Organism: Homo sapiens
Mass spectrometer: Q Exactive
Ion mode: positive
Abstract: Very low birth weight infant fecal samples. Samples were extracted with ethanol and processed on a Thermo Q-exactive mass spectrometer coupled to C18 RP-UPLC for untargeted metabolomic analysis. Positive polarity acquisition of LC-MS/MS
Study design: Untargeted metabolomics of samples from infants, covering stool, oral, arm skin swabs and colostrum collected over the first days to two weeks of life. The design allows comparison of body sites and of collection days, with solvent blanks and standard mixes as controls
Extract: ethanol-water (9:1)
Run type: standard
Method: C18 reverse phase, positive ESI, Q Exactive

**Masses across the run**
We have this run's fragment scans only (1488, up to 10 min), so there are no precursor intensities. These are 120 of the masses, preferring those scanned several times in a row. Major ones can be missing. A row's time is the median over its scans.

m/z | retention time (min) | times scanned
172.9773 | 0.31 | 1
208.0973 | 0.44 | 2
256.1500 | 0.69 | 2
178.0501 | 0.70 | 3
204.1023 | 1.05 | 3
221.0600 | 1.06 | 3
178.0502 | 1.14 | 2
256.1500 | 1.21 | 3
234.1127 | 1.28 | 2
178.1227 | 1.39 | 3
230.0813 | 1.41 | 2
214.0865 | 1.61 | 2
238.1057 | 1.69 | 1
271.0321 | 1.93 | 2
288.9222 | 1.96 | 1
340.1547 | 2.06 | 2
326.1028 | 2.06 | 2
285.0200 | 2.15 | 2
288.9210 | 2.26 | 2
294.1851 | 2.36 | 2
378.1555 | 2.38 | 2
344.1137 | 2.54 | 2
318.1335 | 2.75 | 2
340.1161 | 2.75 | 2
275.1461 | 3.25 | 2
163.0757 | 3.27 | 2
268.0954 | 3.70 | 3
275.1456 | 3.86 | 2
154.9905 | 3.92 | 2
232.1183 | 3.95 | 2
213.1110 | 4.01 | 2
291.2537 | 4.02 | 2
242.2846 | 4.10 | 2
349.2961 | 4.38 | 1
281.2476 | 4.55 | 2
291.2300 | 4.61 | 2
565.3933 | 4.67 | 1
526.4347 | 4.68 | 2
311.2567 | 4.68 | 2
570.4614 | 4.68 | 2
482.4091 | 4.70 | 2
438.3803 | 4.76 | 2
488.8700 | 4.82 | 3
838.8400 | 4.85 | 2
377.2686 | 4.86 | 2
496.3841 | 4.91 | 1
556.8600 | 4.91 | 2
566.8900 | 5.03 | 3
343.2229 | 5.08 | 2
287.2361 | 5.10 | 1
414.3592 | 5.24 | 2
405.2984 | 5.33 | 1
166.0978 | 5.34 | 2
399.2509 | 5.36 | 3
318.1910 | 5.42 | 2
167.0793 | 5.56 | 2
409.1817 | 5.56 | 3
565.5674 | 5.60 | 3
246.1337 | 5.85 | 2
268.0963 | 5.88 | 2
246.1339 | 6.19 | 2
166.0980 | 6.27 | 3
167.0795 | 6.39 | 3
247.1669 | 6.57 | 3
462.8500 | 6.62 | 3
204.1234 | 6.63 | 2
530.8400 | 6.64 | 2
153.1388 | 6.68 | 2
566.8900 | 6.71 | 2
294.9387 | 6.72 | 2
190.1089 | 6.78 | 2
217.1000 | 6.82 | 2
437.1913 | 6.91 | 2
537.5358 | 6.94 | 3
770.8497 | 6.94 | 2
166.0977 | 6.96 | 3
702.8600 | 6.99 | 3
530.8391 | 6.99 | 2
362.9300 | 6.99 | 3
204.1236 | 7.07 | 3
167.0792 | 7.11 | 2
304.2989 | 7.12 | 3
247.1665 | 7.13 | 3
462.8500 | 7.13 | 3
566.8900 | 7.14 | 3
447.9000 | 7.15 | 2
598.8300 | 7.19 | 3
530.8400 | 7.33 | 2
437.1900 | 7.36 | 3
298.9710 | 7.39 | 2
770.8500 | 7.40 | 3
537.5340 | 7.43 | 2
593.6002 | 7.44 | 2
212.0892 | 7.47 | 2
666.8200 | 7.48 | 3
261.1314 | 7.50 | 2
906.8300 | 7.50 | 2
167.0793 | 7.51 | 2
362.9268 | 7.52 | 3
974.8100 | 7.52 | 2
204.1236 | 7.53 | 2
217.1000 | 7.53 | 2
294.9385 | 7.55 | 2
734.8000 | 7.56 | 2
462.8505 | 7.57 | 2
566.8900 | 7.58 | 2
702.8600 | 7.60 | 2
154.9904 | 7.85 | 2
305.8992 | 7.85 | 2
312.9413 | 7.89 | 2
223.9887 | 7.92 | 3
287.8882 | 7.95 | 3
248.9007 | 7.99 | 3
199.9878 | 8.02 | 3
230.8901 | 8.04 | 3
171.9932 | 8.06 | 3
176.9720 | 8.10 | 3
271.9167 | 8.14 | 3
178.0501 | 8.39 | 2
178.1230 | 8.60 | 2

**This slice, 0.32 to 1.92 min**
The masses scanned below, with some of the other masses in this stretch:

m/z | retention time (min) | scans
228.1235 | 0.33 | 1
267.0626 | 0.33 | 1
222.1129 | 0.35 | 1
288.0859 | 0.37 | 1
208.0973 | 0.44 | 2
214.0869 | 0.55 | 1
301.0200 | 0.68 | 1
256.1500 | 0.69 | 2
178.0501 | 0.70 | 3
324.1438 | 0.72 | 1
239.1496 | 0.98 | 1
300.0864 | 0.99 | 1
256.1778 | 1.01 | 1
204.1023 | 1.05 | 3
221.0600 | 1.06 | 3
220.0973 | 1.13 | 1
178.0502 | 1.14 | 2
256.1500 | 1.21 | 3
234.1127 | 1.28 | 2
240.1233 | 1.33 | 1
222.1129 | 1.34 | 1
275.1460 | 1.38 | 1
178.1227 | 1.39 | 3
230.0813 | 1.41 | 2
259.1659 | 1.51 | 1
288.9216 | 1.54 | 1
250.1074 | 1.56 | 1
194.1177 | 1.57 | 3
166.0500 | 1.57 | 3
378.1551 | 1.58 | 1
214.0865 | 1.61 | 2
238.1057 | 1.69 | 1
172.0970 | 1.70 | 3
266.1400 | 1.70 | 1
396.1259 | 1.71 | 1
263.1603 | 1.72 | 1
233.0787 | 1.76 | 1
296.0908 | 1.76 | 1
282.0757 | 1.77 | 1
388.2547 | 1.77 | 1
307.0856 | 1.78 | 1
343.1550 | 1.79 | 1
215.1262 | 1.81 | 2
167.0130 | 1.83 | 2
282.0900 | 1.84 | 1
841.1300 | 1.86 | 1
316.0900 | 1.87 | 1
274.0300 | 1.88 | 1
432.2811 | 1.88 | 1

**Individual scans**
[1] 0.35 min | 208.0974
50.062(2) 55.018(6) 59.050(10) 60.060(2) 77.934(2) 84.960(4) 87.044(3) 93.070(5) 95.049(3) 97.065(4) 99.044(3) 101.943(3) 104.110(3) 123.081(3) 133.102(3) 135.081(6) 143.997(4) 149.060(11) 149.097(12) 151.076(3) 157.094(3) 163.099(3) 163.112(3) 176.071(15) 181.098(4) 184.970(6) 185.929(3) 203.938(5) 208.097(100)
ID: C11H14NO3+; most likely C11H13NO3 as [M+H]+. No structure assigned.
Fragment ions: 55.018 = C3H3O+; 59.050 = C3H7O+; 87.044 = C4H7O2+; 93.070 = C7H9+; 95.049 = C6H7O+; 97.065 = C6H9O+; 99.044 = C5H7O2+; 123.081 = C8H11O+ (C3H3NO2 lost); 133.102 = C10H13+ (CHNO3 lost); 135.081 = C9H11O+ (C2H3NO2 lost); 149.060 = C9H9O2+ (C2H5NO lost); 149.097 = C10H13O+ (CHNO2 lost); 151.076 = C9H11O2+ (C2H3NO lost); 163.099 = C10H13NO+•; 176.071 = C10H10NO2+ (CH4O lost); 208.097 = C11H14NO3+ (precursor)

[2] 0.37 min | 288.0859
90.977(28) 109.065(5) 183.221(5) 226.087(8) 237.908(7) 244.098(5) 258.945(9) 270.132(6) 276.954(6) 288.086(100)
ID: Losses from the precursor: CO2 to 244.098. Fragments with one fitting formula: 109.065 C7H9O+. Formula: undetermined. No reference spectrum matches.

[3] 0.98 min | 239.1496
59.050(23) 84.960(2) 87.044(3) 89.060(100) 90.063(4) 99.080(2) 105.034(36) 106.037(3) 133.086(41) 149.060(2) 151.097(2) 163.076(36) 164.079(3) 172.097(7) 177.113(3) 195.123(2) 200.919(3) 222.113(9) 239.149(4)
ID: Likely pentaethylene glycol, OCCOCCOCCOCCOCCO or a close isomer (C10H22O6, [M+H]+). Class: Organooxygen compounds.
Fragment ions: 59.050 = C3H7O+; 89.060 = C4H9O2+; 105.034 = C7H5O+; 133.086 = C6H13O3+; 239.149 = C10H23O6+ (precursor)
Possible structures for C10H22O6 [M+H]+ (probability): pentaethylene glycol, OCCOCCOCCOCCOCCO (0.45); not listed (0.55)

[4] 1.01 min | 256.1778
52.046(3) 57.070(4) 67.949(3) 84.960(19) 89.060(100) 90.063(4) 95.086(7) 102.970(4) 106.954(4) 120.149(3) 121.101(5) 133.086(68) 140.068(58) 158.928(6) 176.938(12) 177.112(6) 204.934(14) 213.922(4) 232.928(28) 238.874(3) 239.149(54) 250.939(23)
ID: Elutes with scan 3, and together they fit one molecule, C10H22O6, as [M+H]+ there and [M+NH4]+ here. [M+NH4]+ of C10H22O6; best candidate, uncertain: pentaethylene glycol, OCCOCCOCCOCCOCCO.
Fragment ions: 89.060 = C4H9O2+; 95.086 = C7H11+; 121.101 = C9H13+; 133.086 = C6H13O3+; 177.112 = C8H17O4+; 239.149 = C10H23O6+ (NH3 lost)
Possible structures for C10H22O6 [M+NH4]+ (probability): pentaethylene glycol, OCCOCCOCCOCCOCCO (0.64); not listed (0.36)

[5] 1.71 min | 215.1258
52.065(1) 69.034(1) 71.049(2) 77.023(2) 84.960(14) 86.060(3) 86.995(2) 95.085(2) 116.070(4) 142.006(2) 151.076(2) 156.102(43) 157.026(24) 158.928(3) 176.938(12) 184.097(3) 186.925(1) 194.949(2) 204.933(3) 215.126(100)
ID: Fragments with one fitting formula: 95.085 C7H11+. Formula: undetermined. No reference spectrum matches.

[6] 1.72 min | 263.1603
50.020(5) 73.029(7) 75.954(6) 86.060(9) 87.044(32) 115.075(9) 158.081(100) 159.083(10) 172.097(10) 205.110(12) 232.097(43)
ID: Ion formula probably C11H23N2O5+.
Fragment ions: 73.029 = C3H5O2+; 86.060 = C4H8NO+; 87.044 = C4H7O2+; 115.075 = C6H11O2+; 158.081 = C7H12NO3+; 172.097 = C8H14NO3+ (C3H9NO2 lost)
Possible structures (probability): NCCOCCOCCNC(=O)CCCC(=O)O as [M+H]+ (0.06); 2-(butanoylamino)-5-ethoxy-5-oxopentanoic acid, CCCC(=O)NC(CCC(=O)OCC)C(=O)O as [M+NH4]+ (0.06); not listed (0.88)

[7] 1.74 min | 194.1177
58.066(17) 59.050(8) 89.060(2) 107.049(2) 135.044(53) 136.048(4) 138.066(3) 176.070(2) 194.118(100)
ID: [M]+ of C11H16NO2; a weak lead is (4-carboxyphenyl)methyl-trimethylazanium, C[N+](C)(C)Cc1ccc(C(=O)O)cc1 or something close to it.
Fragment ions: 58.066 = C3H8N+; 59.050 = C3H7O+; 135.044 = C8H7O2+ (C3H9N lost); 194.118 = C11H16NO2+ (precursor)
Possible structures for C11H16NO2 [M]+ (probability): (4-carboxyphenyl)methyl-trimethylazanium, C[N+](C)(C)Cc1ccc(C(=O)O)cc1 (0.39); (3-carboxyphenyl)methyl-trimethylazanium, C[N+](C)(C)Cc1cccc(C(=O)O)c1 (0.06); not listed (0.55)

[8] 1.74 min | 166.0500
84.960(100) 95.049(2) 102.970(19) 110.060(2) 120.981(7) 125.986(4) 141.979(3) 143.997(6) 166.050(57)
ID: Probably not a sample metabolite as such: calcium adduct ion, CaC2H12N3O3+.

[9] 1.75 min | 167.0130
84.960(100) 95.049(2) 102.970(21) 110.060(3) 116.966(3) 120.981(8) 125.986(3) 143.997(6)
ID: Probably not a sample metabolite as such: calcium adduct ion, CaC5H7N2O2+.

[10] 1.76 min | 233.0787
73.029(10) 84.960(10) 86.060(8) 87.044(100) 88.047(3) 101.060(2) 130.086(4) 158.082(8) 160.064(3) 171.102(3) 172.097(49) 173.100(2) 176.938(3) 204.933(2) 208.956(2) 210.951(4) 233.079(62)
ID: C11H14NaO4+; most likely C11H14O4 as [M+Na]+. No structure assigned. This scan alone may not settle the call.
Fragment ions: 73.029 = C3H5O2+; 87.044 = C4H7O2+; 233.079 = C11H14NaO4+ (precursor)

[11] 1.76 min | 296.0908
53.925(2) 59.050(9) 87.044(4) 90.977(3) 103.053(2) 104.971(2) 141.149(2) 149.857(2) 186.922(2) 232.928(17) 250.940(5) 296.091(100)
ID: Likely inorganic or metal-containing ion. This scan alone may not settle the call.

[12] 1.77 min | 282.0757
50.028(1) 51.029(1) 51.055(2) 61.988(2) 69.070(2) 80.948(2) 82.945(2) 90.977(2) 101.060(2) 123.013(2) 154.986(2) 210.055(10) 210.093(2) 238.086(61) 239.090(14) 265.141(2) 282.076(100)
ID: C16H12NO4+; most likely C16H11NO4 as [M+H]+. No structure assigned.
Fragment ions: 210.055 = C13H8NO2+ (C3H4O2 lost); 238.086 = C15H12NO2+ (CO2 lost); 282.076 = C16H12NO4+ (precursor)

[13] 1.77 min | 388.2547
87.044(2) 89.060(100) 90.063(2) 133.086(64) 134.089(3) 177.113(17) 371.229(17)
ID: [M+NH4]+ of C16H34O9; best candidate, uncertain: Octaethylene glycol, OCCOCCOCCOCCOCCOCCOCCOCCO.
Fragment ions: 89.060 = C4H9O2+; 133.086 = C6H13O3+; 177.113 = C8H17O4+; 371.229 = C16H35O9+ (NH3 lost)
Possible structures for C16H34O9 [M+NH4]+ (probability): Octaethylene glycol, OCCOCCOCCOCCOCCOCCOCCOCCO (0.52); not listed (0.48)

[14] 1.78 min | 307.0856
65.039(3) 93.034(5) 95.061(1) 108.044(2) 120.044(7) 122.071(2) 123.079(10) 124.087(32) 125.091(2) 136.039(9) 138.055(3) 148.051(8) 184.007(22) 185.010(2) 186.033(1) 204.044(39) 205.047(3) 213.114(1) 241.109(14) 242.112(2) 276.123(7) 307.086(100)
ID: [M+H]+ of C13H14N4O3S, probably Cc1cc(C)nc(NS(=O)(=O)c2ccc(NC=O)cc2)n1. Class: Benzene and substituted derivatives.
Fragment ions: 65.039 = C5H5+; 93.034 = C6H5O+; 108.044 = C6H6NO+; 120.044 = C7H6NO+ (*c1ccc(NC=O)cc1); 122.071 = C6H8N3+ (*Nc1nc(C)cc(C)n1); 123.079 = C6H9N3+•; 124.087 = C6H10N3+ (*Nc1nc(C)cc(C)n1); 136.039 = C7H6NO2+; 138.055 = C7H8NO2+; 148.051 = C7H6N3O+; 184.007 = C7H6NO3S+ (*S(=O)(=O)c1ccc(NC=O)cc1); 204.044 = C6H10N3O3S+; 241.109 = C13H13N4O+ (H2O2S lost); 307.086 = C13H15N4O3S+ (precursor)
Possible structures for C13H14N4O3S [M+H]+ (probability): Cc1cc(C)nc(NS(=O)(=O)c2ccc(NC=O)cc2)n1 (0.73); not listed (0.27)

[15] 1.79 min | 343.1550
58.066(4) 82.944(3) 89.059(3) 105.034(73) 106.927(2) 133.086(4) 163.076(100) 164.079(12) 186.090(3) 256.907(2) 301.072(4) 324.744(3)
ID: [M+H]+ of C20H22O5; best candidate, uncertain: Di(propylene glycol) dibenzoate, CC(COCC(C)OC(=O)c1ccccc1)OC(=O)c1ccccc1. Class: Benzene and substituted derivatives.
Fragment ions: 105.034 = C7H5O+; 163.076 = C10H11O2+
Possible structures for C20H22O5 [M+H]+ (probability): Di(propylene glycol) dibenzoate, CC(COCC(C)OC(=O)c1ccccc1)OC(=O)c1ccccc1 (0.60); 2-(2-benzoyloxypropoxy)propyl benzoate, CC(COC(=O)c1ccccc1)OCC(C)OC(=O)c1ccccc1 (0.11); 3-(3-benzoyloxypropoxy)propyl benzoate, O=C(OCCCOCCCOC(=O)c1ccccc1)c1ccccc1 (0.10); 2-(1-benzoyloxypropan-2-yloxy)propyl benzoate, CC(COC(=O)c1ccccc1)OC(C)COC(=O)c1ccccc1 (0.09); not listed (0.10)

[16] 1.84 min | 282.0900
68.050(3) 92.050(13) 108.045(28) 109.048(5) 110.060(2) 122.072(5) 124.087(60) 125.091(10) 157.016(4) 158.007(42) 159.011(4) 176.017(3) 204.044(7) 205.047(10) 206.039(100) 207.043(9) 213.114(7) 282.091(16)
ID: Ranked ion formulas (unconfirmed): C12H16N3O3S+, score 0.60. Top candidate: [M+H]+ of C12H15N3O3S. Under C12H16N3O3S+: fragments: 206.039 C9H8N3OS+, 204.044 C6H10N3O3S+, 124.087 C6H10N3+, 122.072 C6H8N3+, 108.045 C6H6NO+, 92.050 C6H6N+. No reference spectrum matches.

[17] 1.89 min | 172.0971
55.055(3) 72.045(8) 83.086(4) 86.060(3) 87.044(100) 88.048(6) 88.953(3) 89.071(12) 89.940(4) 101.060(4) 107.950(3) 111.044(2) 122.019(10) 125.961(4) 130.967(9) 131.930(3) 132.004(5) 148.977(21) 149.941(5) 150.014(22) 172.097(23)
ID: Ion formula probably C8H14NO3+.
Fragment ions: 72.045 = C3H6NO+; 87.044 = C4H7O2+ (C4H7NO lost); 172.097 = C8H14NO3+ (precursor)

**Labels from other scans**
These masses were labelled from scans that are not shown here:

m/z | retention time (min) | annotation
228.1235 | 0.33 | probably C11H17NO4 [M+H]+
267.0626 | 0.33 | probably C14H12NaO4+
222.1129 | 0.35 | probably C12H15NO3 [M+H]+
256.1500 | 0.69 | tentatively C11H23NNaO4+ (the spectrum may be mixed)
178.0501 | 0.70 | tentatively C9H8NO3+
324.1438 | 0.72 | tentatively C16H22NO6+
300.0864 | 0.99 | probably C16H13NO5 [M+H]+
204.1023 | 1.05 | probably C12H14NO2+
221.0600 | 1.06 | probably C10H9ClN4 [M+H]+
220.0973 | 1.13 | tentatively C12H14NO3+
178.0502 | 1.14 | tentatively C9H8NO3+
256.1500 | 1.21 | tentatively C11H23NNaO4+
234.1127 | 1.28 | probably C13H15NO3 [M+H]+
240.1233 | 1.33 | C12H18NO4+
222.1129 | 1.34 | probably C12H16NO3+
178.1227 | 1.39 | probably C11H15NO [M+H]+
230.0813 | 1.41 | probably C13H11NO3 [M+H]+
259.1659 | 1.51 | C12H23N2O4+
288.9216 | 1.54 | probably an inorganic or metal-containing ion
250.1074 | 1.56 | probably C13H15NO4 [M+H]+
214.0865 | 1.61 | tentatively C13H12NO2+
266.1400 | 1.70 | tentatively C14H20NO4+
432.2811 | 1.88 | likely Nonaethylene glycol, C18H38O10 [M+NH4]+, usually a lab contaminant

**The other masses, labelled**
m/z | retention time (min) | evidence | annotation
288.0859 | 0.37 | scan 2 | unknown
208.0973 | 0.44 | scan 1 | probably C11H13NO3 [M+H]+
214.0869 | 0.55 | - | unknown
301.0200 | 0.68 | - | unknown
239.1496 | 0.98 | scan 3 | likely pentaethylene glycol or an isomer, C10H22O6 [M+H]+, usually a lab contaminant
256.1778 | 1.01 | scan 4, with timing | probably [M+NH4]+ of the molecule that gives 239.1496 (likely pentaethylene glycol or an isomer), usually a lab contaminant
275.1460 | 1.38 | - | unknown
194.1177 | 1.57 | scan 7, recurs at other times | tentatively (4-carboxyphenyl)methyl-trimethylazanium or an isomer, C11H16NO2 [M]+, usually a lab contaminant (perhaps background, or a peak's tail)
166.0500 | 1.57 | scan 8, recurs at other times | probably a calcium adduct ion (perhaps background, or a peak's tail)
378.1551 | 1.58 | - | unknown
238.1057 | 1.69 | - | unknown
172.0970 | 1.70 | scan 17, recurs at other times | tentatively C8H14NO3+ (perhaps background, or a peak's tail)
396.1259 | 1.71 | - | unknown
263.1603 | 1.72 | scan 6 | tentatively C11H23N2O5+
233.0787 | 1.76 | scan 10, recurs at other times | probably C11H14O4 [M+Na]+ (perhaps background, or a peak's tail)
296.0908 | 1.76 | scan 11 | probably an inorganic or metal-containing ion
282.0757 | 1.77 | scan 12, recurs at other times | probably C16H11NO4 [M+H]+ (perhaps background, or a peak's tail)
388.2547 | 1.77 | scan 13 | tentatively Octaethylene glycol, C16H34O9 [M+NH4]+, usually a lab contaminant
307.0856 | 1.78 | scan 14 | likely Cc1cc(C)nc(NS(=O)(=O)c2ccc(NC=O)cc2)n1, C13H14N4O3S [M+H]+
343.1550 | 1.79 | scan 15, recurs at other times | tentatively Di(propylene glycol) dibenzoate, C20H22O5 [M+H]+, usually a lab contaminant (perhaps background, or a peak's tail)
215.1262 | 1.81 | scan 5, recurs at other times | unknown (perhaps background, or a peak's tail)
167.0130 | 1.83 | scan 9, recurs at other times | probably a calcium adduct ion (perhaps background, or a peak's tail)
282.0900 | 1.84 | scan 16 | unknown
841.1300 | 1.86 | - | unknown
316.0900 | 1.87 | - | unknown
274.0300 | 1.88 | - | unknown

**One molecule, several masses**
- At 0.98 min, 2 masses probably come from one molecule, likely pentaethylene glycol or an isomer (C10H22O6), usually a lab contaminant: 239.1496 [M+H]+ and 256.1778 [M+NH4]+.